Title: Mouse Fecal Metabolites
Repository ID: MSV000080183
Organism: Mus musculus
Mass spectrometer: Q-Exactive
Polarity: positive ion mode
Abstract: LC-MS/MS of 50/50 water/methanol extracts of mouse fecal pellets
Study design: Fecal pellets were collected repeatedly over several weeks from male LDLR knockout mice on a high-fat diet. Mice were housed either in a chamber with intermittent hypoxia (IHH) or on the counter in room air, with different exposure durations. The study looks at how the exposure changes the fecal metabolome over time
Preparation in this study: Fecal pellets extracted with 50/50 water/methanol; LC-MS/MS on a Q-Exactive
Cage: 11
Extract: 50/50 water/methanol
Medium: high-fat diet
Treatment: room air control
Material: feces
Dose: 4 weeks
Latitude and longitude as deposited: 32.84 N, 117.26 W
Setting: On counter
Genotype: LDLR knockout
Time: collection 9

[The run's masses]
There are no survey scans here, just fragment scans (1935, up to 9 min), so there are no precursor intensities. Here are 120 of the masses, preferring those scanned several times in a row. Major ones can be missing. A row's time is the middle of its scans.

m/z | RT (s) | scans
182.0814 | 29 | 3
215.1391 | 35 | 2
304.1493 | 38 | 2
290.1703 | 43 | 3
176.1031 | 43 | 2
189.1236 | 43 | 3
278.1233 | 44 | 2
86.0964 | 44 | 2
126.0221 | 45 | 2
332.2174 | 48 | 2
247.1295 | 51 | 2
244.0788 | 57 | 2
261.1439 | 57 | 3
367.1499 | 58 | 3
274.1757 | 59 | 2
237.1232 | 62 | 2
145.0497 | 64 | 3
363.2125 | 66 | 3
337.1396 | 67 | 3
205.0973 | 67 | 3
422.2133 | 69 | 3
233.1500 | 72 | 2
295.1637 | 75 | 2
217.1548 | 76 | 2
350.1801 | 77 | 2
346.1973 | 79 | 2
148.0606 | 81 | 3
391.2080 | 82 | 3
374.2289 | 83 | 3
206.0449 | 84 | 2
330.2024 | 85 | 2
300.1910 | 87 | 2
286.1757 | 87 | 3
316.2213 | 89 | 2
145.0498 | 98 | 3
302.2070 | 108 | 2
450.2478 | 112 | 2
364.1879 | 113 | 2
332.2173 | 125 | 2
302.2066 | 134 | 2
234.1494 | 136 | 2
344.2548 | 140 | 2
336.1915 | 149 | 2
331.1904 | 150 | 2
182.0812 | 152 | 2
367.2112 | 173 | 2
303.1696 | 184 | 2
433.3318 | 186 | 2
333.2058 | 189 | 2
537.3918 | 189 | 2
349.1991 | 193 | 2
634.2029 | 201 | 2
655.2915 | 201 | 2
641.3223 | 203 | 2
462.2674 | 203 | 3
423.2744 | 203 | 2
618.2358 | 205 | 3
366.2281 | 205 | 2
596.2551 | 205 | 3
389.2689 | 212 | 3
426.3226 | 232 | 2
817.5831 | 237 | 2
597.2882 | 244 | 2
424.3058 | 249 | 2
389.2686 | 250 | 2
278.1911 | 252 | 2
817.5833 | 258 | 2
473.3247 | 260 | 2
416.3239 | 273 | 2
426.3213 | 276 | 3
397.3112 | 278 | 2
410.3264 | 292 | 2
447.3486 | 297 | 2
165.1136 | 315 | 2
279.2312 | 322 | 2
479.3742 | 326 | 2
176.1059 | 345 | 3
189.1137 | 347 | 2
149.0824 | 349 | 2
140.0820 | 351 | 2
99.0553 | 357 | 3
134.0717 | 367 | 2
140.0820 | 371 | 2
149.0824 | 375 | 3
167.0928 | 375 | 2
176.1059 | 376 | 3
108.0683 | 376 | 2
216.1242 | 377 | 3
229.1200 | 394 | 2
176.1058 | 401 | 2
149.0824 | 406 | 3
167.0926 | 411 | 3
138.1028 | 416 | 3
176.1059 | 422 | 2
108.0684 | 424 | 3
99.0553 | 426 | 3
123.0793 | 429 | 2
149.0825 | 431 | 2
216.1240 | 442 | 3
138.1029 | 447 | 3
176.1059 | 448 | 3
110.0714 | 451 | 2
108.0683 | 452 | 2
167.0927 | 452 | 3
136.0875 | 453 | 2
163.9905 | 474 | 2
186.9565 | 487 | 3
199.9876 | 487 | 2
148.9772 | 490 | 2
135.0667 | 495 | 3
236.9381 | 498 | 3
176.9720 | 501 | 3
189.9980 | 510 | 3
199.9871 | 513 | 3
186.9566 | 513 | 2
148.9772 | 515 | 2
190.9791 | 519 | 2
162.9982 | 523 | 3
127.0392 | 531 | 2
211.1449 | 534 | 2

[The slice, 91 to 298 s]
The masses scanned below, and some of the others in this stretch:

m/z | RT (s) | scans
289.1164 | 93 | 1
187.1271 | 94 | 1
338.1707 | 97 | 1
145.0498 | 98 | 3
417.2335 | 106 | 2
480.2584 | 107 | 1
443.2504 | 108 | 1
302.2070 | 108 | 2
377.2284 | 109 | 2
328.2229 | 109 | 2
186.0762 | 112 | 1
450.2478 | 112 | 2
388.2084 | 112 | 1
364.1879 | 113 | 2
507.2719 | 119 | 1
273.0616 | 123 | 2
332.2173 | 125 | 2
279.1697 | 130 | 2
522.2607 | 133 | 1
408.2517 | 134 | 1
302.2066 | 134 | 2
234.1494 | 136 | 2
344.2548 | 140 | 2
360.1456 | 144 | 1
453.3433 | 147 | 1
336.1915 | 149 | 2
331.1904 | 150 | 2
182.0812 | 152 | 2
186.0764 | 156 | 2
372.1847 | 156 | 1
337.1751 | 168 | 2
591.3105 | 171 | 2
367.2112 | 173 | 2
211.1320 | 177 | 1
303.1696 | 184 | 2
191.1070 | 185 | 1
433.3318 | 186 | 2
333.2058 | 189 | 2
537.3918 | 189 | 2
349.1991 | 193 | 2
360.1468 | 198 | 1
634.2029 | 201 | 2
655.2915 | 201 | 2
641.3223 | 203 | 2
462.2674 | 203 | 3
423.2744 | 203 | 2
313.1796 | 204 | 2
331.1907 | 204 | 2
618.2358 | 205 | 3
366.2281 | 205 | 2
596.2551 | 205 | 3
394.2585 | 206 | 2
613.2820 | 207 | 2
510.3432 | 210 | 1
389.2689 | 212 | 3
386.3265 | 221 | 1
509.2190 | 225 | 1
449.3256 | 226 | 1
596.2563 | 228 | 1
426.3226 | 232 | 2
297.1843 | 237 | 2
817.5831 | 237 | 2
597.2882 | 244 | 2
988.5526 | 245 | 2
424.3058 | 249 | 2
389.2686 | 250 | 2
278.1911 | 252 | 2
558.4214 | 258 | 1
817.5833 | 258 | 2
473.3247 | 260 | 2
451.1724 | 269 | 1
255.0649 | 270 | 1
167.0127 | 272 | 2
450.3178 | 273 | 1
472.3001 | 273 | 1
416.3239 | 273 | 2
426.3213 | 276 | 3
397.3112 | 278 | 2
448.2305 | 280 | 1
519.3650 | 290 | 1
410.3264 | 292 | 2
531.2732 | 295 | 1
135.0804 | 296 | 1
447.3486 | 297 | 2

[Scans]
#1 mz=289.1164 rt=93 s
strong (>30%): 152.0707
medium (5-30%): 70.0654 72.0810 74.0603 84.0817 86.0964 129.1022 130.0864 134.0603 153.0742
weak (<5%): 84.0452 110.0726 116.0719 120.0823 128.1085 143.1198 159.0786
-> Tentative composition C13H18N2NaO4+. This ion alone may not settle the call. Estimated probability 0.58.

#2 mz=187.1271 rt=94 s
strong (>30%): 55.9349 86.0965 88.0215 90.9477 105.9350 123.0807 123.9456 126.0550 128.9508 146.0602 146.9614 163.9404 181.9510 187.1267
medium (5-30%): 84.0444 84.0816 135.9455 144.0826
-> Tentative composition C9H19N2S+. This spectrum alone may not be enough to confirm it. Much of the strong signal is not assigned to this ion.

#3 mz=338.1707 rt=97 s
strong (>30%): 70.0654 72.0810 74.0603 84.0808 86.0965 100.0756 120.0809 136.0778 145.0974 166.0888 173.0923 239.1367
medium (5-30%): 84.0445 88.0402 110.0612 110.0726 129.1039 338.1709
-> Assigned ions: 145.0974 C6H13N2O2+, 86.0965 C5H12N+, 72.0810 C4H10N+. Tentatively Ala-Thr-Phe, CC(N)C(=O)NC(C(=O)NC(Cc1ccccc1)C(=O)O)C(C)O or a related isomer (C16H23N3O5, [M+H]+). Estimated probability 0.51.
Chance of each structure for C16H23N3O5 [M+H]+: 0.11 Ala-Thr-Phe, CC(N)C(=O)NC(C(=O)NC(Cc1ccccc1)C(=O)O)C(C)O; 0.04 Thr-Ala-Phe, CC(NC(=O)C(N)C(C)O)C(=O)NC(Cc1ccccc1)C(=O)O; 0.85 other

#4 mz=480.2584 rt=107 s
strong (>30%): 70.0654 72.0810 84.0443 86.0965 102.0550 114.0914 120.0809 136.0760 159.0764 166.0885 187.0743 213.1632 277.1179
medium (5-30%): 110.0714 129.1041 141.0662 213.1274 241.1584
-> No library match. No confident formula. Small ions: 136.0760 C8H10NO+, 102.0550 C4H8NO2+, 86.0965 C5H12N+, 72.0810 C4H10N+, 70.0654 C4H8N+. Possible markers: 136.0760 (tyrosine immonium), 86.0965 (leucine or isoleucine immonium), 70.0654 (proline immonium).

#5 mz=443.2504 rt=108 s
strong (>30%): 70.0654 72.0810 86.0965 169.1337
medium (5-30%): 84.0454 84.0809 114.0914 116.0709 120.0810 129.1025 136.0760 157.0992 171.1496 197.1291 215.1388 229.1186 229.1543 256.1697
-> Tentative composition C20H35N4O7+. This ion alone may not settle the call. Estimated probability 0.83.

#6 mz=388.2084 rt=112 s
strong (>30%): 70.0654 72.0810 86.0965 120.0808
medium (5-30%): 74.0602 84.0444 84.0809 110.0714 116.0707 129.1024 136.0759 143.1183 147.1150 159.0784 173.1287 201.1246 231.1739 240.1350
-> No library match. Ranked ion formulas (unconfirmed): C17H30N3O7+ 0.19. Small ions: 120.0808 C8H10N+, 86.0965 C5H12N+, 84.0809 C5H10N+, 72.0810 C4H10N+, 70.0654 C4H8N+. Possible markers: 120.0808 (phenylalanine immonium), 86.0965 (leucine or isoleucine immonium), 84.0809 (lysine or pipecolate immonium).

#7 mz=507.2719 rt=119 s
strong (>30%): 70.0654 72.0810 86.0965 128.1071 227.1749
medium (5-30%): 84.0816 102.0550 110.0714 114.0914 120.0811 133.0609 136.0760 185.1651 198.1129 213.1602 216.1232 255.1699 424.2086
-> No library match. No confident formula. Small ions: 120.0811 C8H10N+, 86.0965 C5H12N+, 84.0816 C5H10N+, 72.0810 C4H10N+, 70.0654 C4H8N+. Possible markers: 120.0811 (phenylalanine immonium), 86.0965 (leucine or isoleucine immonium), 84.0816 (lysine or pipecolate immonium).

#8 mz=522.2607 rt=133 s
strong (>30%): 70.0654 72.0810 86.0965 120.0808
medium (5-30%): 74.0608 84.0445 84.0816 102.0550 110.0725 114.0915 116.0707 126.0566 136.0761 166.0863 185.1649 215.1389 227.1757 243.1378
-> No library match. No confident formula. Small ions: 120.0808 C8H10N+, 116.0707 C5H10NO2+, 86.0965 C5H12N+, 72.0810 C4H10N+, 70.0654 C4H8N+. Possible markers: 120.0808 (phenylalanine immonium), 86.0965 (leucine or isoleucine immonium), 70.0654 (proline immonium).

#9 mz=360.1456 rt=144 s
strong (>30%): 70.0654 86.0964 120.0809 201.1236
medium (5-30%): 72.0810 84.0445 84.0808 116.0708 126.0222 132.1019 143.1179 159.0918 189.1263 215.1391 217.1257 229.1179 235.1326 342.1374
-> C16H26NO6S+; most likely C16H25NO6S as [M+H]+. No structure assigned. Estimated probability 0.80.

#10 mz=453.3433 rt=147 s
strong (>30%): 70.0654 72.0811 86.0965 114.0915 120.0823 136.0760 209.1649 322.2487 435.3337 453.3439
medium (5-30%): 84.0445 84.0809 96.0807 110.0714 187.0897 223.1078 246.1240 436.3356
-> Tentative composition C24H45N4O4+. Estimated probability 0.60.

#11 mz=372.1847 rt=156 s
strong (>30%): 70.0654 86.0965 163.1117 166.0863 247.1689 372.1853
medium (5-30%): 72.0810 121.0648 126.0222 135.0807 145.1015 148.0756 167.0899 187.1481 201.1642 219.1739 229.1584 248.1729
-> Assigned ions: 247.1689 C16H23O2+, 166.0863 C9H12NO2+, 86.0965 C5H12N+. C18H30NO5S+; most likely C18H29NO5S as [M+H]+. No structure assigned. Estimated probability 0.77.

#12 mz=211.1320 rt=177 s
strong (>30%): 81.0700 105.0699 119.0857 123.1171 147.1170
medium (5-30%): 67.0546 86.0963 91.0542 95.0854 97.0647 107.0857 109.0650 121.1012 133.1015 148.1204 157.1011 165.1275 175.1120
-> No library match. No confident formula. Neutral losses: 2 H2O to 175.1120, CH2O2 to 165.1275, 3 H2O to 157.1011, CH2O2 + H2O to 147.1170. Small ions: 147.1170 C11H15+, 123.1171 C9H15+, 119.0857 C9H11+, 105.0699 C8H9+, 81.0700 C6H9+.

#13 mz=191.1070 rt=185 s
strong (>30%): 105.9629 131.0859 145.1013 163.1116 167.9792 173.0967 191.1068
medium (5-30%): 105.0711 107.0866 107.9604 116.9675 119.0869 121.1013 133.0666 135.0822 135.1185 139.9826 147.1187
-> The ion is C12H15O2+. This scan alone may not settle the call. Estimated probability 0.98.
Chance of each structure: 0.06 Ligustilide, CCCC=C1OC(=O)C2=C1CCC=C2 as [M+H]+; 0.05 O=C1CC2CCC(=O)C2CC=CCCO1 as [M+H-H2O]+; 0.03 O=C1CCC23CC(=O)OC2CCCC3C1 as [M+H-H2O]+; 0.86 other

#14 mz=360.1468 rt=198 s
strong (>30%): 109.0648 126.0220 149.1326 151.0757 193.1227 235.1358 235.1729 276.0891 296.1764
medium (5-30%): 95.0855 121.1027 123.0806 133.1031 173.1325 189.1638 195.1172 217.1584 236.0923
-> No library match. Ranked ion formulas (unconfirmed): C16H26NO6S+ 0.15. Small ions: 173.1325 C13H17+, 149.1326 C11H17+, 95.0855 C7H11+.

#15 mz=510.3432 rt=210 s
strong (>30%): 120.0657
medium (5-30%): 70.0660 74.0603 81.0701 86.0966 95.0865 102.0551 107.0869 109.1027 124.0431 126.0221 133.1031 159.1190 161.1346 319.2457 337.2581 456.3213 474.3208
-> Assigned ions: 474.3208 C28H44NO5+, 337.2581 C17H37O6+, 120.0657 C4H10NO3+, 102.0551 C4H8NO2+, 86.0966 C5H12N+, 74.0603 C3H8NO+. C28H48NO7+; most likely C28H47NO7 as [M+H]+. No structure assigned. Estimated probability 0.85. Likely class: Steroids and steroid derivatives.
Chance of each structure for C28H47NO7 [M+H]+: 0.08 Thr-bMCA, CC(O)C(NC(=O)CCC(C)C1CCC2C3C(O)C(O)C4CC(O)CCC4(C)C3CCC12C)C(=O)O (in silico); 0.05 Thr-CA, CC(O)C(NC(=O)CCC(C)C1CCC2C3C(O)CC4CC(O)CCC4(C)C3CC(O)C12C)C(=O)O; 0.87 other

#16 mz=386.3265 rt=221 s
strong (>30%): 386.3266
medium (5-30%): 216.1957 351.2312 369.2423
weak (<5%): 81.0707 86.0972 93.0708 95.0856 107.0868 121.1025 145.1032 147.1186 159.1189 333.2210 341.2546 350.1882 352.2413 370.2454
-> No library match. No confident formula. Small ions: 95.0856 C7H11+, 93.0708 C7H9+, 86.0972 C5H12N+, 81.0707 C6H9+. Possible markers: 86.0972 (leucine or isoleucine immonium).

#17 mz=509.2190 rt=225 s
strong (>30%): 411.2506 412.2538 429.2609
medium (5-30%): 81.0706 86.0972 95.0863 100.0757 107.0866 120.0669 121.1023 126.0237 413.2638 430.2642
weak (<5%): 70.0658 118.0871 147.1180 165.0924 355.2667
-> C24H38NaO8S+; most likely C24H38O8S as [M+Na]+. No structure assigned. Estimated probability 0.84. Likely class: Steroids and steroid derivatives. This scan alone may not settle the call.

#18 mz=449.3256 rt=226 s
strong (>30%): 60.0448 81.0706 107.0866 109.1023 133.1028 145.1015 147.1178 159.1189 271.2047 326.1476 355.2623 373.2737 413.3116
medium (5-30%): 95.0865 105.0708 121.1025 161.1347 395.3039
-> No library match. No confident formula. Small ions: 147.1178 C11H15+, 145.1015 C11H13+, 95.0865 C7H11+, 81.0706 C6H9+, 60.0448 C2H6NO+.

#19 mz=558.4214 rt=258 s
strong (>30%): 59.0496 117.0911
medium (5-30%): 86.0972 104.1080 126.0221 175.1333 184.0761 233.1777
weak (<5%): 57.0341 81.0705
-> Likely PPG (9), CC(O)COC(C)COC(C)COC(C)COC(C)COC(C)COC(C)COC(C)COC(C)CO (C27H56O10, [M+NH4]+). Estimated probability 0.89. Likely class: Organooxygen compounds.
Chance of each structure for C27H56O10 [M+NH4]+: 0.89 PPG (9), CC(O)COC(C)COC(C)COC(C)COC(C)COC(C)COC(C)COC(C)COC(C)CO; 0.11 other

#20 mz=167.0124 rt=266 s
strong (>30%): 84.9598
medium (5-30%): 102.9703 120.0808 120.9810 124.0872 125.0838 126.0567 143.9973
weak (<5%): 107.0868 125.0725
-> Reads as calcium adduct ion (CaC5H7N2O2+). Estimated probability 0.86.

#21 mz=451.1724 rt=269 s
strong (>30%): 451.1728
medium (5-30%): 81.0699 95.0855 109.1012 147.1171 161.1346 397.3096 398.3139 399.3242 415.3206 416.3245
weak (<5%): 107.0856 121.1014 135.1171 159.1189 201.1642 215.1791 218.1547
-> The ion is C24H28NaO7+. This ion alone may not settle the call.

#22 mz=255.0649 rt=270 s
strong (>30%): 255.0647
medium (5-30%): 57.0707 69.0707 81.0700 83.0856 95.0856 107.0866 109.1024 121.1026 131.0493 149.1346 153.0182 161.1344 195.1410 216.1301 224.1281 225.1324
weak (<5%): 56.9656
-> Tentative composition C15H11O4+.

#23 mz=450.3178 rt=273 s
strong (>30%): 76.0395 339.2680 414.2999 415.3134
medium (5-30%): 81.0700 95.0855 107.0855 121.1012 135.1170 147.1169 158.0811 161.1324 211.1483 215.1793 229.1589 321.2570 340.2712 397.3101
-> [M+H]+ of C26H43NO5: Glycoursodeoxycholic acid, CC(CCC(=O)NCC(=O)O)C1CCC2C3C(O)CC4CC(O)CCC4(C)C3CCC12C, or an isomer much like it. Estimated probability 0.97. Likely class: Steroids and steroid derivatives.
Chance of each structure for C26H43NO5 [M+H]+: 0.35 Glycoursodeoxycholic acid, CC(CCC(=O)NCC(=O)O)C1CCC2C3C(O)CC4CC(O)CCC4(C)C3CCC12C; 0.10 glycodeoxycholic acid, CC(CCC(=O)NCC(=O)O)C1CCC2C3CCC4CC(O)CCC4(C)C3CC(O)C12C; 0.05 Glycohyodeoxycholic acid, CC(CCC(=O)NCC(=O)O)C1CCC2C3CC(O)C4CC(O)CCC4(C)C3CCC12C; 0.50 other

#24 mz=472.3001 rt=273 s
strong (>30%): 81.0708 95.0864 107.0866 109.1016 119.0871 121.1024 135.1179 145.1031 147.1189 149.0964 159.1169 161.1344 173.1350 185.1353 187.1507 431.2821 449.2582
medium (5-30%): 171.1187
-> Elutes with scan 23, and the two masses fit one molecule, C26H43NO5, as [M+H]+ there and [M+Na]+ here. Going by this scan only: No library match. No confident formula. Small ions: 159.1169 C12H15+, 149.0964 C10H13O+, 109.1016 C8H13+, 95.0864 C7H11+, 81.0708 C6H9+.

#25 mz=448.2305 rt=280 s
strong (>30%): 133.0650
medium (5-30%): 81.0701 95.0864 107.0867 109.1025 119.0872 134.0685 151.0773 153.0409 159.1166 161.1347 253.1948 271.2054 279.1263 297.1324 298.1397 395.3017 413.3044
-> C24H34NO7+; most likely C24H30O7 as [M+NH4]+. No structure assigned. This scan alone may not settle the call. Estimated probability 0.74.

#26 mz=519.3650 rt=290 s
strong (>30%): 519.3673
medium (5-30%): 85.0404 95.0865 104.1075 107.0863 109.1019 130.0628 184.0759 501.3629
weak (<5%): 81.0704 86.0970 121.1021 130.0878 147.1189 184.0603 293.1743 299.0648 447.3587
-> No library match. No confident formula. Small ions: 109.1019 C8H13+, 107.0863 C8H11+, 104.1075 C5H14NO+, 95.0865 C7H11+, 85.0404 C3H5N2O+. Possible markers: 104.1075 (choline).

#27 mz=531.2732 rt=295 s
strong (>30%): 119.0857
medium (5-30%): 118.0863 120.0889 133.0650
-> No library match. No confident formula. Small ions: 119.0857 C9H11+, 118.0863 C5H12NO2+.

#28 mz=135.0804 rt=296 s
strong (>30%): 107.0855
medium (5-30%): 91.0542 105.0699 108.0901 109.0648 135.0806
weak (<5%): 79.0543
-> Peaks explained: 109.0648 C7H9O+, 107.0855 C8H11+, 105.0699 C8H9+, 91.0542 C7H7+. C9H11O+; most likely C9H10O as [M+H]+. No structure assigned. Estimated probability 0.88. Likely class: Benzene and substituted derivatives.
Chance of each structure for C9H10O [M+H]+: 0.15 3,4-Dimethylbenzaldehyde, Cc1ccc(C=O)cc1C; 0.07 2,4-Dimethylbenzaldehyde, Cc1ccc(C=O)c(C)c1; 0.04 3,5-Dimethylbenzaldehyde, Cc1cc(C)cc(C=O)c1; 0.74 other

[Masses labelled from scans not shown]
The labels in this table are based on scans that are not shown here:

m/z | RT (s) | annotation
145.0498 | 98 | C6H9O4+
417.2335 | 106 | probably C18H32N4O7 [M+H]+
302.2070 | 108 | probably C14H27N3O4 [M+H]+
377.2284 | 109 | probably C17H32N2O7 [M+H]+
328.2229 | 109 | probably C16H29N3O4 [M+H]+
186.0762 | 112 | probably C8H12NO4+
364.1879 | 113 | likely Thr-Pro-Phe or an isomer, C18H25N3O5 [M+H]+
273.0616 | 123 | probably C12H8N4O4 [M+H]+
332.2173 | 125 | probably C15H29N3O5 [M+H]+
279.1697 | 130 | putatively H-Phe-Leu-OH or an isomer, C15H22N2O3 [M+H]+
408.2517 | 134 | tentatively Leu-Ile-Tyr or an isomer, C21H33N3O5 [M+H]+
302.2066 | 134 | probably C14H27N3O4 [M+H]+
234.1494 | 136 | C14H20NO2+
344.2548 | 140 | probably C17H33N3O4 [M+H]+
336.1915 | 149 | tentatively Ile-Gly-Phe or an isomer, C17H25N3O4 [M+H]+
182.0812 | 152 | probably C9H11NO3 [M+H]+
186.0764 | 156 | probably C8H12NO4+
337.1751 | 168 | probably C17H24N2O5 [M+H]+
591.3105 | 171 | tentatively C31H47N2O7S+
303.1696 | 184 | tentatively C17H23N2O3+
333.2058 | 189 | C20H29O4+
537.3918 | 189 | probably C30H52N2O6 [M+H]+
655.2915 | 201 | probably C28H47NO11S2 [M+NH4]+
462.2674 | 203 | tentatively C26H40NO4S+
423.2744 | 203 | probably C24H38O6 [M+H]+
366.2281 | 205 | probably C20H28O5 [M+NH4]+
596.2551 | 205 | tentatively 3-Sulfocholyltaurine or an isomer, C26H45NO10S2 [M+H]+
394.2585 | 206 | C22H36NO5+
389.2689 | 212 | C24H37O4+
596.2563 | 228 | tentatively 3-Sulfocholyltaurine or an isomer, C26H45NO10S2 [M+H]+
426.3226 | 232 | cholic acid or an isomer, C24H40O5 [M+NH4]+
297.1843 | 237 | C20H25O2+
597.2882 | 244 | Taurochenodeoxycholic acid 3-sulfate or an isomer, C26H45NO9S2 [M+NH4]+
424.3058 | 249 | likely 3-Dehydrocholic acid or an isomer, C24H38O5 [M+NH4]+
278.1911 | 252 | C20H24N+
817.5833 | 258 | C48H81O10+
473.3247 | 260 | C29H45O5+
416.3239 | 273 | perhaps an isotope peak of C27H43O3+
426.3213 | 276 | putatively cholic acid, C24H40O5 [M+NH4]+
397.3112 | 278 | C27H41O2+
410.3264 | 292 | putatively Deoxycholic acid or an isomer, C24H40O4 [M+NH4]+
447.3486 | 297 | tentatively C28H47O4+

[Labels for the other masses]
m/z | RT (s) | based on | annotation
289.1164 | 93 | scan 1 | tentatively C13H18N2NaO4+
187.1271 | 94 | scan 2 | tentatively C9H19N2S+ (the spectrum may be mixed)
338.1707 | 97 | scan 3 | tentatively Ala-Thr-Phe or an isomer, C16H23N3O5 [M+H]+
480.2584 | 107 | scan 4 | unlabelled
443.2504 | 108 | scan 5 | tentatively C20H35N4O7+
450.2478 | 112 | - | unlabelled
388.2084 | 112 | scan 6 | unlabelled
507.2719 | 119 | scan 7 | unlabelled
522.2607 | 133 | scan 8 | unlabelled
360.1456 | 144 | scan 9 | probably C16H25NO6S [M+H]+
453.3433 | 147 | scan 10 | tentatively C24H45N4O4+
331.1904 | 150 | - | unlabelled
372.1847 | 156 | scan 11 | probably C18H29NO5S [M+H]+
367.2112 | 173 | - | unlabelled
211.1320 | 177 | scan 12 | unlabelled
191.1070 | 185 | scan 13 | probably C12H15O2+
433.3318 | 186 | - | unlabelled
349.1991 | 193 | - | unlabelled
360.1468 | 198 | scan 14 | unlabelled
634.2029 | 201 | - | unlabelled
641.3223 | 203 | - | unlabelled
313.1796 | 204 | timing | probably [M+H-2H2O]+ of the molecule that gives 366.2281 (C20H28O5)
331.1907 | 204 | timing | probably [M+H-H2O]+ of the molecule that gives 366.2281 (C20H28O5)
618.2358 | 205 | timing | probably [M+Na]+ of the molecule that gives 596.2551 (tentatively 3-Sulfocholyltaurine or an isomer)
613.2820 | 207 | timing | probably [M+NH4]+ of the molecule that gives 596.2551 (tentatively 3-Sulfocholyltaurine or an isomer)
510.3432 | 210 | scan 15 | probably C28H47NO7 [M+H]+
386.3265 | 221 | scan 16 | unlabelled
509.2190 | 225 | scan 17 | probably C24H38O8S [M+Na]+
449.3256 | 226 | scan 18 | unlabelled
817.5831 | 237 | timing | probably [2M+H]+ of the molecule that gives 426.3226 (cholic acid or an isomer)
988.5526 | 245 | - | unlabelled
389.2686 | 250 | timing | probably [M+H-H2O]+ of the molecule that gives 424.3058 (likely 3-Dehydrocholic acid or an isomer)
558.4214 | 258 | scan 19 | likely PPG (9), C27H56O10 [M+NH4]+, usually a lab contaminant
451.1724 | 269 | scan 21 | probably C24H28NaO7+
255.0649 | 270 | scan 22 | tentatively C15H11O4+
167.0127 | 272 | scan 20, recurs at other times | probably a calcium adduct ion (perhaps background, or a peak's tail)
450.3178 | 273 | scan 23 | Glycoursodeoxycholic acid or an isomer, C26H43NO5 [M+H]+
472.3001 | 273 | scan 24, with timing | probably [M+Na]+ of the molecule that gives 450.3178 (Glycoursodeoxycholic acid or an isomer)
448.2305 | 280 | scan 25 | probably C24H30O7 [M+NH4]+
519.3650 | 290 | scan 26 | unlabelled
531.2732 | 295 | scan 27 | unlabelled
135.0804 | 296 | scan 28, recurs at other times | probably C9H10O [M+H]+ (perhaps background, or a peak's tail)

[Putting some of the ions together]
- At 205 s, 3 masses probably come from one molecule, C20H28O5: 366.2281 [M+NH4]+, 331.1907 [M+H-H2O]+ and 313.1796 [M+H-2H2O]+.
- At 205 s, 3 masses probably come from one molecule, tentatively 3-Sulfocholyltaurine or an isomer (C26H45NO10S2): 596.2551 [M+H]+, 618.2358 [M+Na]+ and 613.2820 [M+NH4]+.
- At 232 s, 2 masses probably come from one molecule, cholic acid or an isomer (C24H40O5): 426.3226 [M+NH4]+ and 817.5831 [2M+H]+.
- At 249 s, 2 masses probably come from one molecule, likely 3-Dehydrocholic acid or an isomer (C24H38O5): 424.3058 [M+NH4]+ and 389.2686 [M+H-H2O]+.
- At 273 s, 2 masses probably come from one molecule, Glycoursodeoxycholic acid or an isomer (C26H43NO5): 450.3178 [M+H]+ and 472.3001 [M+Na]+.